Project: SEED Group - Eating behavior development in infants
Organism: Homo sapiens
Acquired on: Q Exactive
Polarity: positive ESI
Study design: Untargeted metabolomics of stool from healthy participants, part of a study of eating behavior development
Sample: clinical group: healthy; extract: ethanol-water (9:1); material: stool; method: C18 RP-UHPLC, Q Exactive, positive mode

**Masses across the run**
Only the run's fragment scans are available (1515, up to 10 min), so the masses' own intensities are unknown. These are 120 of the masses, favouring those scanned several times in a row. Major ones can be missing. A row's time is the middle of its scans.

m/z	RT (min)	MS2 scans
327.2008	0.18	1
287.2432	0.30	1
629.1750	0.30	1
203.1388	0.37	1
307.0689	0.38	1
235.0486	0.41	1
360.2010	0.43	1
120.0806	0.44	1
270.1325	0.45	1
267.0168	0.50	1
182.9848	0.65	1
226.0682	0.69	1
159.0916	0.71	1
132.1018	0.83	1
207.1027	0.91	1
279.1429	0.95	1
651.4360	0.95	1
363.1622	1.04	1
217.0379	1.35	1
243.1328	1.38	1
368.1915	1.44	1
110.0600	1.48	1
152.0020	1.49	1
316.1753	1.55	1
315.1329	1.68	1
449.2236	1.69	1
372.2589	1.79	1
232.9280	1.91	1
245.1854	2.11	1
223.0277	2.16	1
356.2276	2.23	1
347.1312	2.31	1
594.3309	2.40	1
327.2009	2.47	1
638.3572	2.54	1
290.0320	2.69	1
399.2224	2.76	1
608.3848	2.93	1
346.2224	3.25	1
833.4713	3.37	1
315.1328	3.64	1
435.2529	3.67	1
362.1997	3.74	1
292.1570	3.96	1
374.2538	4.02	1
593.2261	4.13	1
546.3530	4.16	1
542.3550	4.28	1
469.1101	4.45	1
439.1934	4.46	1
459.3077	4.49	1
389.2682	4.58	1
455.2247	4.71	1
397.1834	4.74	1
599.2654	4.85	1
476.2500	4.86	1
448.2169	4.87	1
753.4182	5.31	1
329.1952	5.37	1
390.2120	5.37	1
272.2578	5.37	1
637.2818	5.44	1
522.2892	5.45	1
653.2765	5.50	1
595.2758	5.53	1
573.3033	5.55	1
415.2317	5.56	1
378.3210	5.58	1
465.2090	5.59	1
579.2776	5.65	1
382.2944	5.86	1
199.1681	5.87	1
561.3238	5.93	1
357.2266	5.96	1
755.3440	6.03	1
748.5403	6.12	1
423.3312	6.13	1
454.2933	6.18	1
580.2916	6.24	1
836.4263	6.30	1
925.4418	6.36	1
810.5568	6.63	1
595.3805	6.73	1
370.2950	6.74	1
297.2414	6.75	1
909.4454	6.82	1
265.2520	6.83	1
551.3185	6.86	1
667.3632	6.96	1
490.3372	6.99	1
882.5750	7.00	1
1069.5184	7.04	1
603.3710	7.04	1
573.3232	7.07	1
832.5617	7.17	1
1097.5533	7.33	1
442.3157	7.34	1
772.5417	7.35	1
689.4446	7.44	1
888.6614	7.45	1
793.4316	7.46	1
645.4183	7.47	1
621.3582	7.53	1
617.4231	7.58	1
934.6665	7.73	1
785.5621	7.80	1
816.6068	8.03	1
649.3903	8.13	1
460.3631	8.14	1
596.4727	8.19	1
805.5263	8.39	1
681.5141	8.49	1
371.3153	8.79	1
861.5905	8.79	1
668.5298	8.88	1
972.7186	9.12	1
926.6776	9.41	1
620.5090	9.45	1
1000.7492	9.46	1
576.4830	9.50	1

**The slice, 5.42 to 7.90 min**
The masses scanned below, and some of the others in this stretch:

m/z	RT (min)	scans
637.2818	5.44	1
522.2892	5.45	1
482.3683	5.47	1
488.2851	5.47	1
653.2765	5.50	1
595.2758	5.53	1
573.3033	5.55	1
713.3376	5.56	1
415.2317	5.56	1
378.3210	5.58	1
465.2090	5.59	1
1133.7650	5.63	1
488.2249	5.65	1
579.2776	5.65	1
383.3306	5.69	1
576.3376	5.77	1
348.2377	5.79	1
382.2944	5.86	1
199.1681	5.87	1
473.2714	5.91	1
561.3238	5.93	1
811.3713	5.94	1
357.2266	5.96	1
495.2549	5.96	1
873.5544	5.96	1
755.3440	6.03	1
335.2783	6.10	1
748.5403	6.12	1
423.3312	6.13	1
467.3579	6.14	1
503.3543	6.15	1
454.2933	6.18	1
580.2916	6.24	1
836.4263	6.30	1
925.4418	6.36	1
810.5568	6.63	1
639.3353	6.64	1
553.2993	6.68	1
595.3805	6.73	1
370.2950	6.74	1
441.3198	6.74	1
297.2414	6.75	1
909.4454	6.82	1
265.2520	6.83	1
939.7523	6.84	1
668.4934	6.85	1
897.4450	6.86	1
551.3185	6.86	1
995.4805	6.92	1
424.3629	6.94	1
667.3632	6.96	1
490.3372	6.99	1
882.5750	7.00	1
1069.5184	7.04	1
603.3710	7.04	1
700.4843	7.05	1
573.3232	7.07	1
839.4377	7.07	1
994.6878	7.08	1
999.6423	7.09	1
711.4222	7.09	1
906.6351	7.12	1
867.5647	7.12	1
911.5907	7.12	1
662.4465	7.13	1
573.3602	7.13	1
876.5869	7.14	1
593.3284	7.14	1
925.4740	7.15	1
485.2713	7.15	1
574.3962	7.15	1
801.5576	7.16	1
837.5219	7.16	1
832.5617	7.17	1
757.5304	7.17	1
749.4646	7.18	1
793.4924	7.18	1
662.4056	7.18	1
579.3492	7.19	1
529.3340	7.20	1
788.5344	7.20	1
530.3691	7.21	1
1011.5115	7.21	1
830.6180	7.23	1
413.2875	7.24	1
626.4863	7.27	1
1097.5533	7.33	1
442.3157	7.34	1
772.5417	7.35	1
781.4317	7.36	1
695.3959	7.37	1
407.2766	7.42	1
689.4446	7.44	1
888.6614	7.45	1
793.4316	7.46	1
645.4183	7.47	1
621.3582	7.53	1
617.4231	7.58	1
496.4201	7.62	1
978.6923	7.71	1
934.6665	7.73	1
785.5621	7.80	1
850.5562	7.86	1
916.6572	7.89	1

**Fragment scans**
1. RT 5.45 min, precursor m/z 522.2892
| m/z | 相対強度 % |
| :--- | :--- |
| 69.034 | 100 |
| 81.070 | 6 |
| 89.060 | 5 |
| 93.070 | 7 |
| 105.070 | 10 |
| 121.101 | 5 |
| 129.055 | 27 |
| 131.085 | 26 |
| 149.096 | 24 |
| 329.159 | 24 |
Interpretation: Ion formula probably C24H44NO11+. This scan alone may not settle the call. (p = 0.66)

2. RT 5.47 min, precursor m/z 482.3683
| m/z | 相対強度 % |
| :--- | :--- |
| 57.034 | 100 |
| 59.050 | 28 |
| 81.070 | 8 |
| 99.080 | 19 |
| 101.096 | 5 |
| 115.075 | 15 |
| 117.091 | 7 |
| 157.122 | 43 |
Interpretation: Ion C24H52NO8+, likely [M+NH4]+ of C24H48O8; structure open. (p = 0.88).
Structure candidates for C24H48O8 [M+NH4]+, most likely first:
- C=CCOCC(C)OCC(C)OCC(C)OCC(C)OCC(C)OCC(C)OCC(C)O (in silico), p=0.10
- 1,5,9,13,17,21,25,29-octaoxacyclodotriacontane, C1COCCCOCCCOCCCOCCCOCCCOCCCOCCCOC1, p=0.08
- none of these, p=0.82

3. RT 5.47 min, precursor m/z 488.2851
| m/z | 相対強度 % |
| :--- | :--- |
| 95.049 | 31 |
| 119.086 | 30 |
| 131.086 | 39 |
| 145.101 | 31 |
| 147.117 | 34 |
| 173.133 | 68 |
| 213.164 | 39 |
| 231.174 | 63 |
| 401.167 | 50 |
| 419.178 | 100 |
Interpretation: Peaks explained: 231.174 C16H23O+, 213.164 C16H21+, 173.133 C13H17+, 147.117 C11H15+, 131.086 C10H11+, 95.049 C6H7O+. Ion C24H42NO9+, likely [M+NH4]+ of C24H38O9; structure open. (p = 0.97)

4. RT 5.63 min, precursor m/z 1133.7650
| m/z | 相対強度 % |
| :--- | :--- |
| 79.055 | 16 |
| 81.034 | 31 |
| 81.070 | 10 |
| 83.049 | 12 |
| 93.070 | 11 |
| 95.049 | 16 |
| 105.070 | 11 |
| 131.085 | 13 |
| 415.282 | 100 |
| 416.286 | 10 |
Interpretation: Small ions: 131.085 C10H11+, 95.049 C6H7O+, 83.049 C5H7O+, 81.034 C5H5O+, 79.055 C6H7+.

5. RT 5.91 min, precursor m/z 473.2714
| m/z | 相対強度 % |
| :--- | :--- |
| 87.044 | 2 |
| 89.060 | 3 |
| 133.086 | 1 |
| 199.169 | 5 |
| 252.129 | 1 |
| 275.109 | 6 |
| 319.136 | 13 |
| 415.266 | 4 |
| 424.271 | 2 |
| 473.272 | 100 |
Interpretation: Tentatively CCCCCCCCCC(=O)OCCOCCOCCOCCOCCOCC(=O)O (C22H42O9, [M+Na]+). (p = 0.68). Likely class: Carboxylic acids and derivatives.
Structure candidates for C22H42O9 [M+Na]+, most likely first:
- CCCCCCCCCC(=O)OCCOCCOCCOCCOCCOCC(=O)O, p=0.68
- none of these, p=0.32

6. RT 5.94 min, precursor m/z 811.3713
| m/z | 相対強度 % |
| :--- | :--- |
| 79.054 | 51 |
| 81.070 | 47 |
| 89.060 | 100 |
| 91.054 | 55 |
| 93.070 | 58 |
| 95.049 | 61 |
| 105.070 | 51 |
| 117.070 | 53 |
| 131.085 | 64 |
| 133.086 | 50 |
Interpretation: Small ions: 131.085 C10H11+, 95.049 C6H7O+, 93.070 C7H9+, 91.054 C7H7+, 89.060 C4H9O2+.

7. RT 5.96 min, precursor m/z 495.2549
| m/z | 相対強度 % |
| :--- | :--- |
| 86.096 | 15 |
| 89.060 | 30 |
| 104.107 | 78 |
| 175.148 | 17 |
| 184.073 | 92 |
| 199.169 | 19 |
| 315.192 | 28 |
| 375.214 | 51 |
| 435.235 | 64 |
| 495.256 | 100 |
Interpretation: Elutes with scan 5, and together they fit one molecule, C22H42O9, as [M+Na]+ there and [M+2Na-H]+ here. Without that clue: Losses from the precursor: C2H4O2 to 435.235, C6H12O6 to 315.192. Small ions: 104.107 C5H14NO+, 89.060 C4H9O2+, 86.096 C5H12N+.

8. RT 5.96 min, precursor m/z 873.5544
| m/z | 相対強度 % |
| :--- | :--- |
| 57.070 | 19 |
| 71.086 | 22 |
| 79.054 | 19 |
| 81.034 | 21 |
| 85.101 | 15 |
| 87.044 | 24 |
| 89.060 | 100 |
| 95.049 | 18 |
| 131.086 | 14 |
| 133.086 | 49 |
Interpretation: Small ions: 89.060 C4H9O2+, 87.044 C4H7O2+, 81.034 C5H5O+, 71.086 C5H11+, 57.070 C4H9+.

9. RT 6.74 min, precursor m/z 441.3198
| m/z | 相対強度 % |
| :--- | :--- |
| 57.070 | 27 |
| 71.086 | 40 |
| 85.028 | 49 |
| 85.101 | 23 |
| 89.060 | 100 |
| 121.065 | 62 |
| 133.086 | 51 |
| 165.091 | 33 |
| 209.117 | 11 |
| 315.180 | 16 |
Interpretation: Fragments: 121.065 C8H9O+, 85.028 C4H5O2+, 71.086 C5H11+. [M+H]+ of C25H44O6; a weak lead is CCCCCCCCCc1ccc(OCCOCCOCCOCCOCCO)cc1 or something close to it. (p = 0.52).
Structure candidates for C25H44O6 [M+H]+, most likely first:
- CCCCCCCCCc1ccc(OCCOCCOCCOCCOCCO)cc1, p=0.28
- CCCCCCC(C)(C)c1ccc(OCCOCCOCCOCCOCCO)cc1, p=0.14
- none of these, p=0.58

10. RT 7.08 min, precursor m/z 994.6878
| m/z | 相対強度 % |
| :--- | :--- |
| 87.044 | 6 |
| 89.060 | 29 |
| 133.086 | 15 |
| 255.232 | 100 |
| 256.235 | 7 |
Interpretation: [M+NH4]+ of C48H96O19; a weak lead is CCCCCCCCCCCCCC(=O)OCCOCCOCCOCCOCCOCCOCCOCCOCCOCCOCCOCCOCCOCCOCCOCCOCCO or something close to it. (p = 0.69)

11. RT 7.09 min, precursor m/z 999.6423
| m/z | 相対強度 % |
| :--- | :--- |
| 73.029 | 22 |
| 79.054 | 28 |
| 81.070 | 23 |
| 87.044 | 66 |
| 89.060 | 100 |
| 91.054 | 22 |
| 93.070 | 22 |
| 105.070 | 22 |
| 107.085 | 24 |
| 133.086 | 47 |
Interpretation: Appears at about the same time as scan 10, and together they fit one molecule, C48H96O19, as [M+NH4]+ there and [M+Na]+ here. [M+Na]+ of C48H96O19; a weak lead is CCCCCCCCCCCCCC(=O)OCCOCCOCCOCCOCCOCCOCCOCCOCCOCCOCCOCCOCCOCCOCCOCCOCCO or something close to it. Another ion of the same compound would help confirm this. (p = 0.63)

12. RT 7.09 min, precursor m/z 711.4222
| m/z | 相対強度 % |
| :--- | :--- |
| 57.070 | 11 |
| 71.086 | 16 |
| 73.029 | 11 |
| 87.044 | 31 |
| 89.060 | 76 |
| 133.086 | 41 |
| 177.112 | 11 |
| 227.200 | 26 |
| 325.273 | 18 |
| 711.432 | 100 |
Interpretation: Small ions: 89.060 C4H9O2+, 87.044 C4H7O2+, 73.029 C3H5O2+, 71.086 C5H11+, 57.070 C4H9+.

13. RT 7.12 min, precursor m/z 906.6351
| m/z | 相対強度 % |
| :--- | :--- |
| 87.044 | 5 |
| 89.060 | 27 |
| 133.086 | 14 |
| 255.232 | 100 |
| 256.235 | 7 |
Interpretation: Fragment formulas: 255.232 C16H31O2+, 89.060 C4H9O2+, 87.044 C4H7O2+. [M+NH4]+ of C44H88O17; probably CCCCCCCCCCCCCC(=O)OCCOCCOCCOCCOCCOCCOCCOCCOCCOCCOCCOCCOCCOCCOCCO or a near isomer. (p = 0.77)

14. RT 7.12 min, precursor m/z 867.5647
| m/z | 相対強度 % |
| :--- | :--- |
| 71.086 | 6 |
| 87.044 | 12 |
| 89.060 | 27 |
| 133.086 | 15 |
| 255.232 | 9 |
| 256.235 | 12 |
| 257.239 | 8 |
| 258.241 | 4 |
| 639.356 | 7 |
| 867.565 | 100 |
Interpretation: [M+Na]+ of C42H84O16; a weak lead is CCCCCCCCCCCCCC(=O)OCCOCCOCCOCCOCCOCCOCCOCCOCCOCCOCCOCCOCCOCCO or something close to it. Another ion of the same compound would help confirm this. (p = 0.56)

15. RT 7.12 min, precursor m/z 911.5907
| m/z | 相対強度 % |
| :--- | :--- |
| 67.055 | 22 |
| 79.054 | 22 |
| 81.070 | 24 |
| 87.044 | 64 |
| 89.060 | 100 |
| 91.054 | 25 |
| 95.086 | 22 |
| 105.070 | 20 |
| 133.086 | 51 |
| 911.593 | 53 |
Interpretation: Appears at about the same time as scan 13, and the two masses fit one molecule, C44H88O17, as [M+NH4]+ there and [M+Na]+ here. [M+Na]+ of C44H88O17; probably CCCCCCCCCCCCCC(=O)OCCOCCOCCOCCOCCOCCOCCOCCOCCOCCOCCOCCOCCOCCOCCO or a near isomer. Another ion of the same compound would help confirm this. (p = 0.73)

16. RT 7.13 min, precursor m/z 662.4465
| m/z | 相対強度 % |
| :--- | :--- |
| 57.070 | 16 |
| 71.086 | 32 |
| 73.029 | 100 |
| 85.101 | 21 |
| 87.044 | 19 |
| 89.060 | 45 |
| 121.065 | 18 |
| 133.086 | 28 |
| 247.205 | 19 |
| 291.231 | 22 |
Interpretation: Assigned product ions: 291.231 C19H31O2+, 247.205 C17H27O+, 89.060 C4H9O2+, 85.101 C6H13+, 73.029 C3H5O2+, 71.086 C5H11+. [M+NH4]+ of C34H60O11; a weak lead is CCCCCCCCCc1ccc(OCCOCCOCCOCCOCCOCCOCCOCCOCCC(=O)O)cc1 or something close to it. (p = 0.51).
Structure candidates for C34H60O11 [M+NH4]+, most likely first:
- CCCCCCCCCc1ccc(OCCOCCOCCOCCOCCOCCOCCOCCOCCC(=O)O)cc1, p=0.35
- CCCCCCCCCc1ccc(OCCOCCOCCOCCOCCOCCOCCOCCOCC(=O)OC)cc1, p=0.07
- none of these, p=0.58

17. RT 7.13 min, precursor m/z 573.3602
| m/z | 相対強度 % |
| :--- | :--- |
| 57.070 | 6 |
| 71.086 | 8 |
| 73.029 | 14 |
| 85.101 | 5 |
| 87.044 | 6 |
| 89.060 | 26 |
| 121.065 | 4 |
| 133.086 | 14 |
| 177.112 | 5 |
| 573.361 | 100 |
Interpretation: Ion C28H54NaO10+, likely [M+Na]+ of C28H54O10; structure open. (p = 0.83)

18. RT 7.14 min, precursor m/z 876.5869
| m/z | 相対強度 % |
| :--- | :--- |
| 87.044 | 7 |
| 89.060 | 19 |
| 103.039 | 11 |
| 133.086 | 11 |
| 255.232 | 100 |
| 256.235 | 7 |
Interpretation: Small ions: 103.039 C4H7O3+, 89.060 C4H9O2+, 87.044 C4H7O2+.

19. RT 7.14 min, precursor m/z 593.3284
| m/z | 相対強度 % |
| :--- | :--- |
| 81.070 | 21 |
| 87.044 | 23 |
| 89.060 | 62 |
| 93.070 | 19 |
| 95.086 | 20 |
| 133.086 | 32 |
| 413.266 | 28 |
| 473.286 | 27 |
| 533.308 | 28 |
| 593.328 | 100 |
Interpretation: Losses from the precursor: C2H4O2 to 533.308, C6H12O6 to 413.266. Small ions: 95.086 C7H11+, 93.070 C7H9+, 89.060 C4H9O2+, 87.044 C4H7O2+, 81.070 C6H9+. Candidate ion formulas, none certain: C30H50NaO10+, score 0.29.

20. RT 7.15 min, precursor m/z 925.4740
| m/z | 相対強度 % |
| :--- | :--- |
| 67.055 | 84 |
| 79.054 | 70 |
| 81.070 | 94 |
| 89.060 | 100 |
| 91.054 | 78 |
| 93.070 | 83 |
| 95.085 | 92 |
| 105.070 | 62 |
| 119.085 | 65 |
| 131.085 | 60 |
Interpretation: Small ions: 95.085 C7H11+, 93.070 C7H9+, 89.060 C4H9O2+, 81.070 C6H9+, 67.055 C5H7+.

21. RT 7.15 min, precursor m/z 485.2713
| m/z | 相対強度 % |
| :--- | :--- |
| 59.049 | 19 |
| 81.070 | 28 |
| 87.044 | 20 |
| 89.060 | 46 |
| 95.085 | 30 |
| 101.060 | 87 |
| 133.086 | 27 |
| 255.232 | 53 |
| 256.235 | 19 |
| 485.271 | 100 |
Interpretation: Ion formula probably C21H37N6O7+. This spectrum alone may not be enough to confirm it. (p = 0.63)

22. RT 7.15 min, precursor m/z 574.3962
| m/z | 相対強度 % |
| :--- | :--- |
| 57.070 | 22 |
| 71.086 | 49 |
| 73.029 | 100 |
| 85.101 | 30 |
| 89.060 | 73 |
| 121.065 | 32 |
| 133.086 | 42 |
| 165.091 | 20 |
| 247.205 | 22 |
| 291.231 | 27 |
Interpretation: [M+NH4]+ of C30H52O9; a weak lead is CCCCCCCCCc1ccc(OCCOCCOCCOCCOCCOCCOCCC(=O)O)cc1 or something close to it. (p = 0.52).
Structure candidates for C30H52O9 [M+NH4]+, most likely first:
- CCCCCCCCCc1ccc(OCCOCCOCCOCCOCCOCCOCCC(=O)O)cc1, p=0.21
- CCCCCCCCCc1ccc(OCCOCCOCCOCCOCCOCCOCCOC=O)cc1 (in silico), p=0.05
- none of these, p=0.74

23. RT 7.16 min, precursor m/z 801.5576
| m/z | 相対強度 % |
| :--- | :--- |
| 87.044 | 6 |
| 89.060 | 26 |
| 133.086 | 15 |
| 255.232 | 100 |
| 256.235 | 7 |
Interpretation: Fragments: 255.232 C16H31O2+, 89.060 C4H9O2+, 87.044 C4H7O2+. [M+H]+ of C40H80O15; probably CCCCCCCCCCCCCC(=O)OCCOCCOCCOCCOCCOCCOCCOCCOCCOCCOCCOCCOCCO or a near isomer. (p = 0.75)

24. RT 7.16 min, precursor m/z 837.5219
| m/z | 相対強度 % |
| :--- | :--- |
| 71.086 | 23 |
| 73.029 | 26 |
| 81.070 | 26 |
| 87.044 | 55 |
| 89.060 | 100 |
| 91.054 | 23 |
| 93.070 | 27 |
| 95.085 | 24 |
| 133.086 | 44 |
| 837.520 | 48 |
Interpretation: Small ions: 93.070 C7H9+, 89.060 C4H9O2+, 87.044 C4H7O2+, 81.070 C6H9+, 73.029 C3H5O2+.

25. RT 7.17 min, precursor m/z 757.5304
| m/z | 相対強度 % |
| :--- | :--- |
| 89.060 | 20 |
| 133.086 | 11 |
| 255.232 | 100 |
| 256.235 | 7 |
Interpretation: Fragment formulas: 255.232 C16H31O2+, 89.060 C4H9O2+. [M+H]+ of C38H76O14; probably CCCCCCCCCCCCCC(=O)OCCOCCOCCOCCOCCOCCOCCOCCOCCOCCOCCOCCO or a near isomer. (p = 0.73)

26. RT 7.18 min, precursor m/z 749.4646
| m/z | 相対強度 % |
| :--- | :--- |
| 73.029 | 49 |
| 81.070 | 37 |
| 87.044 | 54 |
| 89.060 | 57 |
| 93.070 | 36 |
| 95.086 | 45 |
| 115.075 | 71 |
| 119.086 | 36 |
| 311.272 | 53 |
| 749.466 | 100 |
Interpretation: Ion C36H70NaO14+, likely [M+Na]+ of C36H70O14; structure open. Another ion of the same compound would help confirm this. (p = 0.79)

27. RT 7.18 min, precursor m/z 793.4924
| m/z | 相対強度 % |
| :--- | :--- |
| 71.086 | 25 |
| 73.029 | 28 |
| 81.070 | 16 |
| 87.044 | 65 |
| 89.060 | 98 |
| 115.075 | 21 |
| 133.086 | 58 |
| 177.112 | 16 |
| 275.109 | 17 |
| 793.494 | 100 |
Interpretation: Ion C38H74NaO15+, likely [M+Na]+ of C38H74O15; structure open. Another ion of the same compound would help confirm this. (p = 0.81)

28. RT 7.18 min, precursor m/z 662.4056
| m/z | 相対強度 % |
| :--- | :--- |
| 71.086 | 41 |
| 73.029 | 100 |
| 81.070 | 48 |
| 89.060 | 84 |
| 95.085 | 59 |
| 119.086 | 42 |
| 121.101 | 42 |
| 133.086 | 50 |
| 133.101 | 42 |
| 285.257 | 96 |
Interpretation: Small ions: 119.086 C9H11+, 95.085 C7H11+, 89.060 C4H9O2+, 81.070 C6H9+, 73.029 C3H5O2+.

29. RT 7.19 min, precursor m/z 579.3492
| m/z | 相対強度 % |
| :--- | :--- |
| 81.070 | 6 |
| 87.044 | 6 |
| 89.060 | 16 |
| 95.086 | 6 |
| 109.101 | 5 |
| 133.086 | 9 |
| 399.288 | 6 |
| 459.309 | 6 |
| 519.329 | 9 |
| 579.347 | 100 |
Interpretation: Losses from the precursor: C2H4O2 to 519.329, C6H12O6 to 399.288. [M+Na]+ of C30H52O9; a weak lead is CCCCCCCCCc1ccc(OCCOCCOCCOCCOCCOCCOCCC(=O)O)cc1 or something close to it. Another ion of the same compound would help confirm this. (p = 0.51)

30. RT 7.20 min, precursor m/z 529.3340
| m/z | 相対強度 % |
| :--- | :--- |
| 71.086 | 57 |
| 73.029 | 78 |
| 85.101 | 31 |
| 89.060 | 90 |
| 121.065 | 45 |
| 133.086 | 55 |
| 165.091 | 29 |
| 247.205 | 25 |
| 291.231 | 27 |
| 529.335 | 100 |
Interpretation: Ion C26H50NaO9+, likely [M+Na]+ of C26H50O9; structure open. This scan alone may not settle the call. (p = 0.72)

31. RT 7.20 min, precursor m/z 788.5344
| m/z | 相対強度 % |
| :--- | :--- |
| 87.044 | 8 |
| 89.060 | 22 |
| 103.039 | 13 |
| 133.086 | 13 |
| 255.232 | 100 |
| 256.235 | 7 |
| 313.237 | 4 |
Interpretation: Elutes with scan 27, and together they fit one molecule, C38H74O15, as [M+Na]+ there and [M+NH4]+ here. That would make the ion C38H78NO15+.
Structure candidates for C38H74O15 [M+NH4]+, most likely first:
- CCCCCCCCCCCCCC(=O)OCCOCCOCCOCCOCCOCCOCCOCCOCCOCCOCCOCC(=O)O (in silico), p=0.19
- none of these, p=0.81

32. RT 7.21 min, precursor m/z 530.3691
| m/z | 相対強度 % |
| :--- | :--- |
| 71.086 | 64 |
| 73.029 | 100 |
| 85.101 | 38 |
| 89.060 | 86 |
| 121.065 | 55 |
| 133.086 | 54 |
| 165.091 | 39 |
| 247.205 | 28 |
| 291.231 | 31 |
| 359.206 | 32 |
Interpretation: [M+NH4]+ of C28H48O8; a weak lead is CCCCCCCCc1ccc(OCCOCCOCCOCCOCCOCCOCC=O)cc1 or something close to it. (p = 0.51)

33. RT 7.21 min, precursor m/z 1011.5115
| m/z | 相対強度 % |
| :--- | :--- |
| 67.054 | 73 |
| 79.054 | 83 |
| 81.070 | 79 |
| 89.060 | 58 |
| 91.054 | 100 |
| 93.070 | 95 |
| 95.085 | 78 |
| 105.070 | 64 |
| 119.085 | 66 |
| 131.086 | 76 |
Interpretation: Ion formula probably C49H80NaO20+. Another ion of the same compound would help confirm this. (p = 0.67)

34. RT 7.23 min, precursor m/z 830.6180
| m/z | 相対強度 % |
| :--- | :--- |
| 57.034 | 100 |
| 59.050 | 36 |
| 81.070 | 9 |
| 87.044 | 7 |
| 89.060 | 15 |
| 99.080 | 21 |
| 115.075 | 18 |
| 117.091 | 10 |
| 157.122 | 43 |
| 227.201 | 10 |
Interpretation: Ion formula probably C42H88NO14+. (p = 0.56).
Structure candidates for C42H84O14 [M+NH4]+, most likely first:
- C=CCOCC(C)OCC(C)OCC(C)OCC(C)OCC(C)OCC(C)OCC(C)OCC(C)OCC(C)OCC(C)OCC(C)OCC(C)OCC(C)O (in silico), p=0.08
- C=CCOC(C)COC(C)COC(C)COC(C)COC(C)COC(C)COC(C)COC(C)COC(C)COC(C)COC(C)COC(C)COC(C)CO (in silico), p=0.05
- none of these, p=0.87

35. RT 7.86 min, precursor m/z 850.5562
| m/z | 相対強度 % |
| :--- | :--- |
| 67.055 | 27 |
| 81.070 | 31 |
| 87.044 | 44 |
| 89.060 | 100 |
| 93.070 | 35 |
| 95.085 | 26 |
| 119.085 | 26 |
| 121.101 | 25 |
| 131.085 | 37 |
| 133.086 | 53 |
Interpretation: Small ions: 131.085 C10H11+, 93.070 C7H9+, 89.060 C4H9O2+, 87.044 C4H7O2+, 81.070 C6H9+.

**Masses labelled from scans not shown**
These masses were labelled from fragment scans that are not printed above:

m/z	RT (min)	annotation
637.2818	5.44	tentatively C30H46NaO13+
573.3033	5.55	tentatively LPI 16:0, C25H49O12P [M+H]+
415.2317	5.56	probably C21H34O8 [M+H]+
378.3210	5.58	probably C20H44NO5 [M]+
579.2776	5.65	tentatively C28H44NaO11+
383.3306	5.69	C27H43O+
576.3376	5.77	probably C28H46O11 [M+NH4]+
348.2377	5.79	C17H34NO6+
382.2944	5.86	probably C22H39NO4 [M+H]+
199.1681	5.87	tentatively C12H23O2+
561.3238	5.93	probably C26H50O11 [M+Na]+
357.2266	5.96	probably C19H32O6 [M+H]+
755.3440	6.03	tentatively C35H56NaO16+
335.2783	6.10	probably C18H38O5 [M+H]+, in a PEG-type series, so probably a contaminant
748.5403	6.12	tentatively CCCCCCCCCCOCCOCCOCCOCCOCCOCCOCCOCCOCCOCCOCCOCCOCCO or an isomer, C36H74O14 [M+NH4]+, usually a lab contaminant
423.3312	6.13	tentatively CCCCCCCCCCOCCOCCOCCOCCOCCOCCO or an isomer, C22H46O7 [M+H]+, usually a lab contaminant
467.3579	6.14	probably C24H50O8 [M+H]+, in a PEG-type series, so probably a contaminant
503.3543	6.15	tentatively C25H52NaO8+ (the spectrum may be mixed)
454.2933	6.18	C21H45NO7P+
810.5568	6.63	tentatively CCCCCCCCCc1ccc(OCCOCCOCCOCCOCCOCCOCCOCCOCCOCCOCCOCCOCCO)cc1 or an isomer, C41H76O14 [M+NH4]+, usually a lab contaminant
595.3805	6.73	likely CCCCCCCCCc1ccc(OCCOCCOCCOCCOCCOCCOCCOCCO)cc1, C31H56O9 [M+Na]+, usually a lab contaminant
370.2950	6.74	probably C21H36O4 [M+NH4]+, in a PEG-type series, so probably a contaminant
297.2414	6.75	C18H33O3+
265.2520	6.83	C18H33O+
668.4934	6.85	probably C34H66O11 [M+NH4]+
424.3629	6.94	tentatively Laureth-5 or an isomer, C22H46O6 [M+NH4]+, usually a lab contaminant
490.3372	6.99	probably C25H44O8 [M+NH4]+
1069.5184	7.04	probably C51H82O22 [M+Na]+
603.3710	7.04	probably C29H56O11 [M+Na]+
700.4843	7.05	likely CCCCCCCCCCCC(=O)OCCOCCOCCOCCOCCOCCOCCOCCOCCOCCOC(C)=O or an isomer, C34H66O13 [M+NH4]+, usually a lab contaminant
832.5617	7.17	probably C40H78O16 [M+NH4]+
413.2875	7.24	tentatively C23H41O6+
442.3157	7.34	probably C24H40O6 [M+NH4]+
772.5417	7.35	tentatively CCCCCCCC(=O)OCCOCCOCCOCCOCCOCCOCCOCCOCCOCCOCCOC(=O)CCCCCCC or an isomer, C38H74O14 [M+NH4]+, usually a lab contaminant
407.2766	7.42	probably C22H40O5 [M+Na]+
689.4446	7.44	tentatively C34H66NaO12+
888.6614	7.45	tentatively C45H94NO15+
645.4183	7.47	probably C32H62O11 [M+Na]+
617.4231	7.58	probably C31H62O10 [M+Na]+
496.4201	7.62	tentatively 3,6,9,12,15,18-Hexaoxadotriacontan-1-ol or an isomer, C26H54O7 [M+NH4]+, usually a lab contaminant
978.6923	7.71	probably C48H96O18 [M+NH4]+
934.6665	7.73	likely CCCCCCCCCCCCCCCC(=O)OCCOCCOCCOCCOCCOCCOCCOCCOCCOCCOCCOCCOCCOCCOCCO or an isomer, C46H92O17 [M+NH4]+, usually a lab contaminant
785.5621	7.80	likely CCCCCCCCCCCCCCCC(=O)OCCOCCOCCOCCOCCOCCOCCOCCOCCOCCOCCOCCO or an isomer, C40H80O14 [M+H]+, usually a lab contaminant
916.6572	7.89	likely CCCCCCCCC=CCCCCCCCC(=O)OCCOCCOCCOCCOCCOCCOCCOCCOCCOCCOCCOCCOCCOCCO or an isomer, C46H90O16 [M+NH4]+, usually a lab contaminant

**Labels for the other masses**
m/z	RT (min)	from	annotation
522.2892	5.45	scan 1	tentatively C24H44NO11+
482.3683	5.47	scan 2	probably C24H48O8 [M+NH4]+
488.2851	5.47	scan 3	probably C24H38O9 [M+NH4]+
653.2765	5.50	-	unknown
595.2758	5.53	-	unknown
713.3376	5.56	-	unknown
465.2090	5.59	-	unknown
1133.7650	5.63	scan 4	unknown
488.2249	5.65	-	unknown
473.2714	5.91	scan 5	tentatively CCCCCCCCCC(=O)OCCOCCOCCOCCOCCOCC(=O)O, C22H42O9 [M+Na]+, usually a lab contaminant
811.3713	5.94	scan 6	unknown
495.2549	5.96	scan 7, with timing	probably [M+2Na-H]+ of the molecule that gives 473.2714 (tentatively CCCCCCCCCC(=O)OCCOCCOCCOCCOCCOCC(=O)O), usually a lab contaminant
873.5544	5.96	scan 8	unknown
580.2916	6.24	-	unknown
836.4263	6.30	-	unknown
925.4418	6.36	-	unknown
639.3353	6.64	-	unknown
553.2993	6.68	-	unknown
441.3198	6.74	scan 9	tentatively CCCCCCCCCc1ccc(OCCOCCOCCOCCOCCO)cc1 or an isomer, C25H44O6 [M+H]+, usually a lab contaminant
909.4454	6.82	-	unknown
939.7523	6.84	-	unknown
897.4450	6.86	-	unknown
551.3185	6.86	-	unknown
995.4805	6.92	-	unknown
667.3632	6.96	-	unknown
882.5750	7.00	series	probably a PEG-type polymer or detergent, one of a series 44.026 Da apart in neutral mass
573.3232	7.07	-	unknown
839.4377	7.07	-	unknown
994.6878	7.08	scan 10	tentatively CCCCCCCCCCCCCC(=O)OCCOCCOCCOCCOCCOCCOCCOCCOCCOCCOCCOCCOCCOCCOCCOCCOCCO or an isomer, C48H96O19 [M+NH4]+, usually a lab contaminant
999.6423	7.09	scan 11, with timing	probably [M+Na]+ of the molecule that gives 994.6878 (C48H96O19), usually a lab contaminant
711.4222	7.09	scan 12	unknown
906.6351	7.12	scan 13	likely CCCCCCCCCCCCCC(=O)OCCOCCOCCOCCOCCOCCOCCOCCOCCOCCOCCOCCOCCOCCOCCO or an isomer, C44H88O17 [M+NH4]+, usually a lab contaminant
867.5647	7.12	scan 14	tentatively CCCCCCCCCCCCCC(=O)OCCOCCOCCOCCOCCOCCOCCOCCOCCOCCOCCOCCOCCOCCO or an isomer, C42H84O16 [M+Na]+, usually a lab contaminant
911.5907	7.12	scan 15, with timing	probably [M+Na]+ of the molecule that gives 906.6351 (C44H88O17), usually a lab contaminant
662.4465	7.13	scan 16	tentatively CCCCCCCCCc1ccc(OCCOCCOCCOCCOCCOCCOCCOCCOCCC(=O)O)cc1 or an isomer, C34H60O11 [M+NH4]+, usually a lab contaminant
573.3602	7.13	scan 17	probably C28H54O10 [M+Na]+
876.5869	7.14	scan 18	unknown
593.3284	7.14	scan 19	unknown
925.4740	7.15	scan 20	unknown
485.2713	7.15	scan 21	tentatively C21H37N6O7+
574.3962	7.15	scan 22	tentatively CCCCCCCCCc1ccc(OCCOCCOCCOCCOCCOCCOCCC(=O)O)cc1 or an isomer, C30H52O9 [M+NH4]+, usually a lab contaminant
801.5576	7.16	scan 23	likely CCCCCCCCCCCCCC(=O)OCCOCCOCCOCCOCCOCCOCCOCCOCCOCCOCCOCCOCCO or an isomer, C40H80O15 [M+H]+, usually a lab contaminant
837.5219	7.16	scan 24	unknown
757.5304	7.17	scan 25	likely CCCCCCCCCCCCCC(=O)OCCOCCOCCOCCOCCOCCOCCOCCOCCOCCOCCOCCO or an isomer, C38H76O14 [M+H]+, usually a lab contaminant
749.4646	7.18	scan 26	probably C36H70O14 [M+Na]+
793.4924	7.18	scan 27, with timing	probably [M+Na]+ of the molecule that gives 788.5344 (C38H74O15)
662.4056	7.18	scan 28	unknown
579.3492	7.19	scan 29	tentatively CCCCCCCCCc1ccc(OCCOCCOCCOCCOCCOCCOCCC(=O)O)cc1 or an isomer, C30H52O9 [M+Na]+, usually a lab contaminant
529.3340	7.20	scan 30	probably C26H50O9 [M+Na]+
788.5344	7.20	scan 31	probably C38H74O15 [M+NH4]+
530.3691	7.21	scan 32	tentatively CCCCCCCCc1ccc(OCCOCCOCCOCCOCCOCCOCC=O)cc1 or an isomer, C28H48O8 [M+NH4]+, usually a lab contaminant
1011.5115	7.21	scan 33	tentatively C49H80NaO20+
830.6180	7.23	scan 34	tentatively C42H88NO14+
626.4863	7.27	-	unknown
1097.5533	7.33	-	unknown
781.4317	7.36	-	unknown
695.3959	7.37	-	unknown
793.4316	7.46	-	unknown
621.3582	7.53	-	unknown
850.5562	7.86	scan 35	unknown

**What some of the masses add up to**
- At 5.91 min, 2 masses probably come from one molecule, tentatively CCCCCCCCCC(=O)OCCOCCOCCOCCOCCOCC(=O)O (C22H42O9), usually a lab contaminant: 473.2714 [M+Na]+ and 495.2549 [M+2Na-H]+.
- At 7.08 min, 2 masses probably come from one molecule, tentatively CCCCCCCCCCCCCC(=O)OCCOCCOCCOCCOCCOCCOCCOCCOCCOCCOCCOCCOCCOCCOCCOCCOCCO or an isomer (C48H96O19), usually a lab contaminant: 994.6878 [M+NH4]+ and 999.6423 [M+Na]+.
- At 7.12 min, 2 masses probably come from one molecule, likely CCCCCCCCCCCCCC(=O)OCCOCCOCCOCCOCCOCCOCCOCCOCCOCCOCCOCCOCCOCCOCCO or an isomer (C44H88O17), usually a lab contaminant: 906.6351 [M+NH4]+ and 911.5907 [M+Na]+.
- At 7.20 min, 2 masses probably come from one molecule, C38H74O15: 788.5344 [M+NH4]+ and 793.4924 [M+Na]+.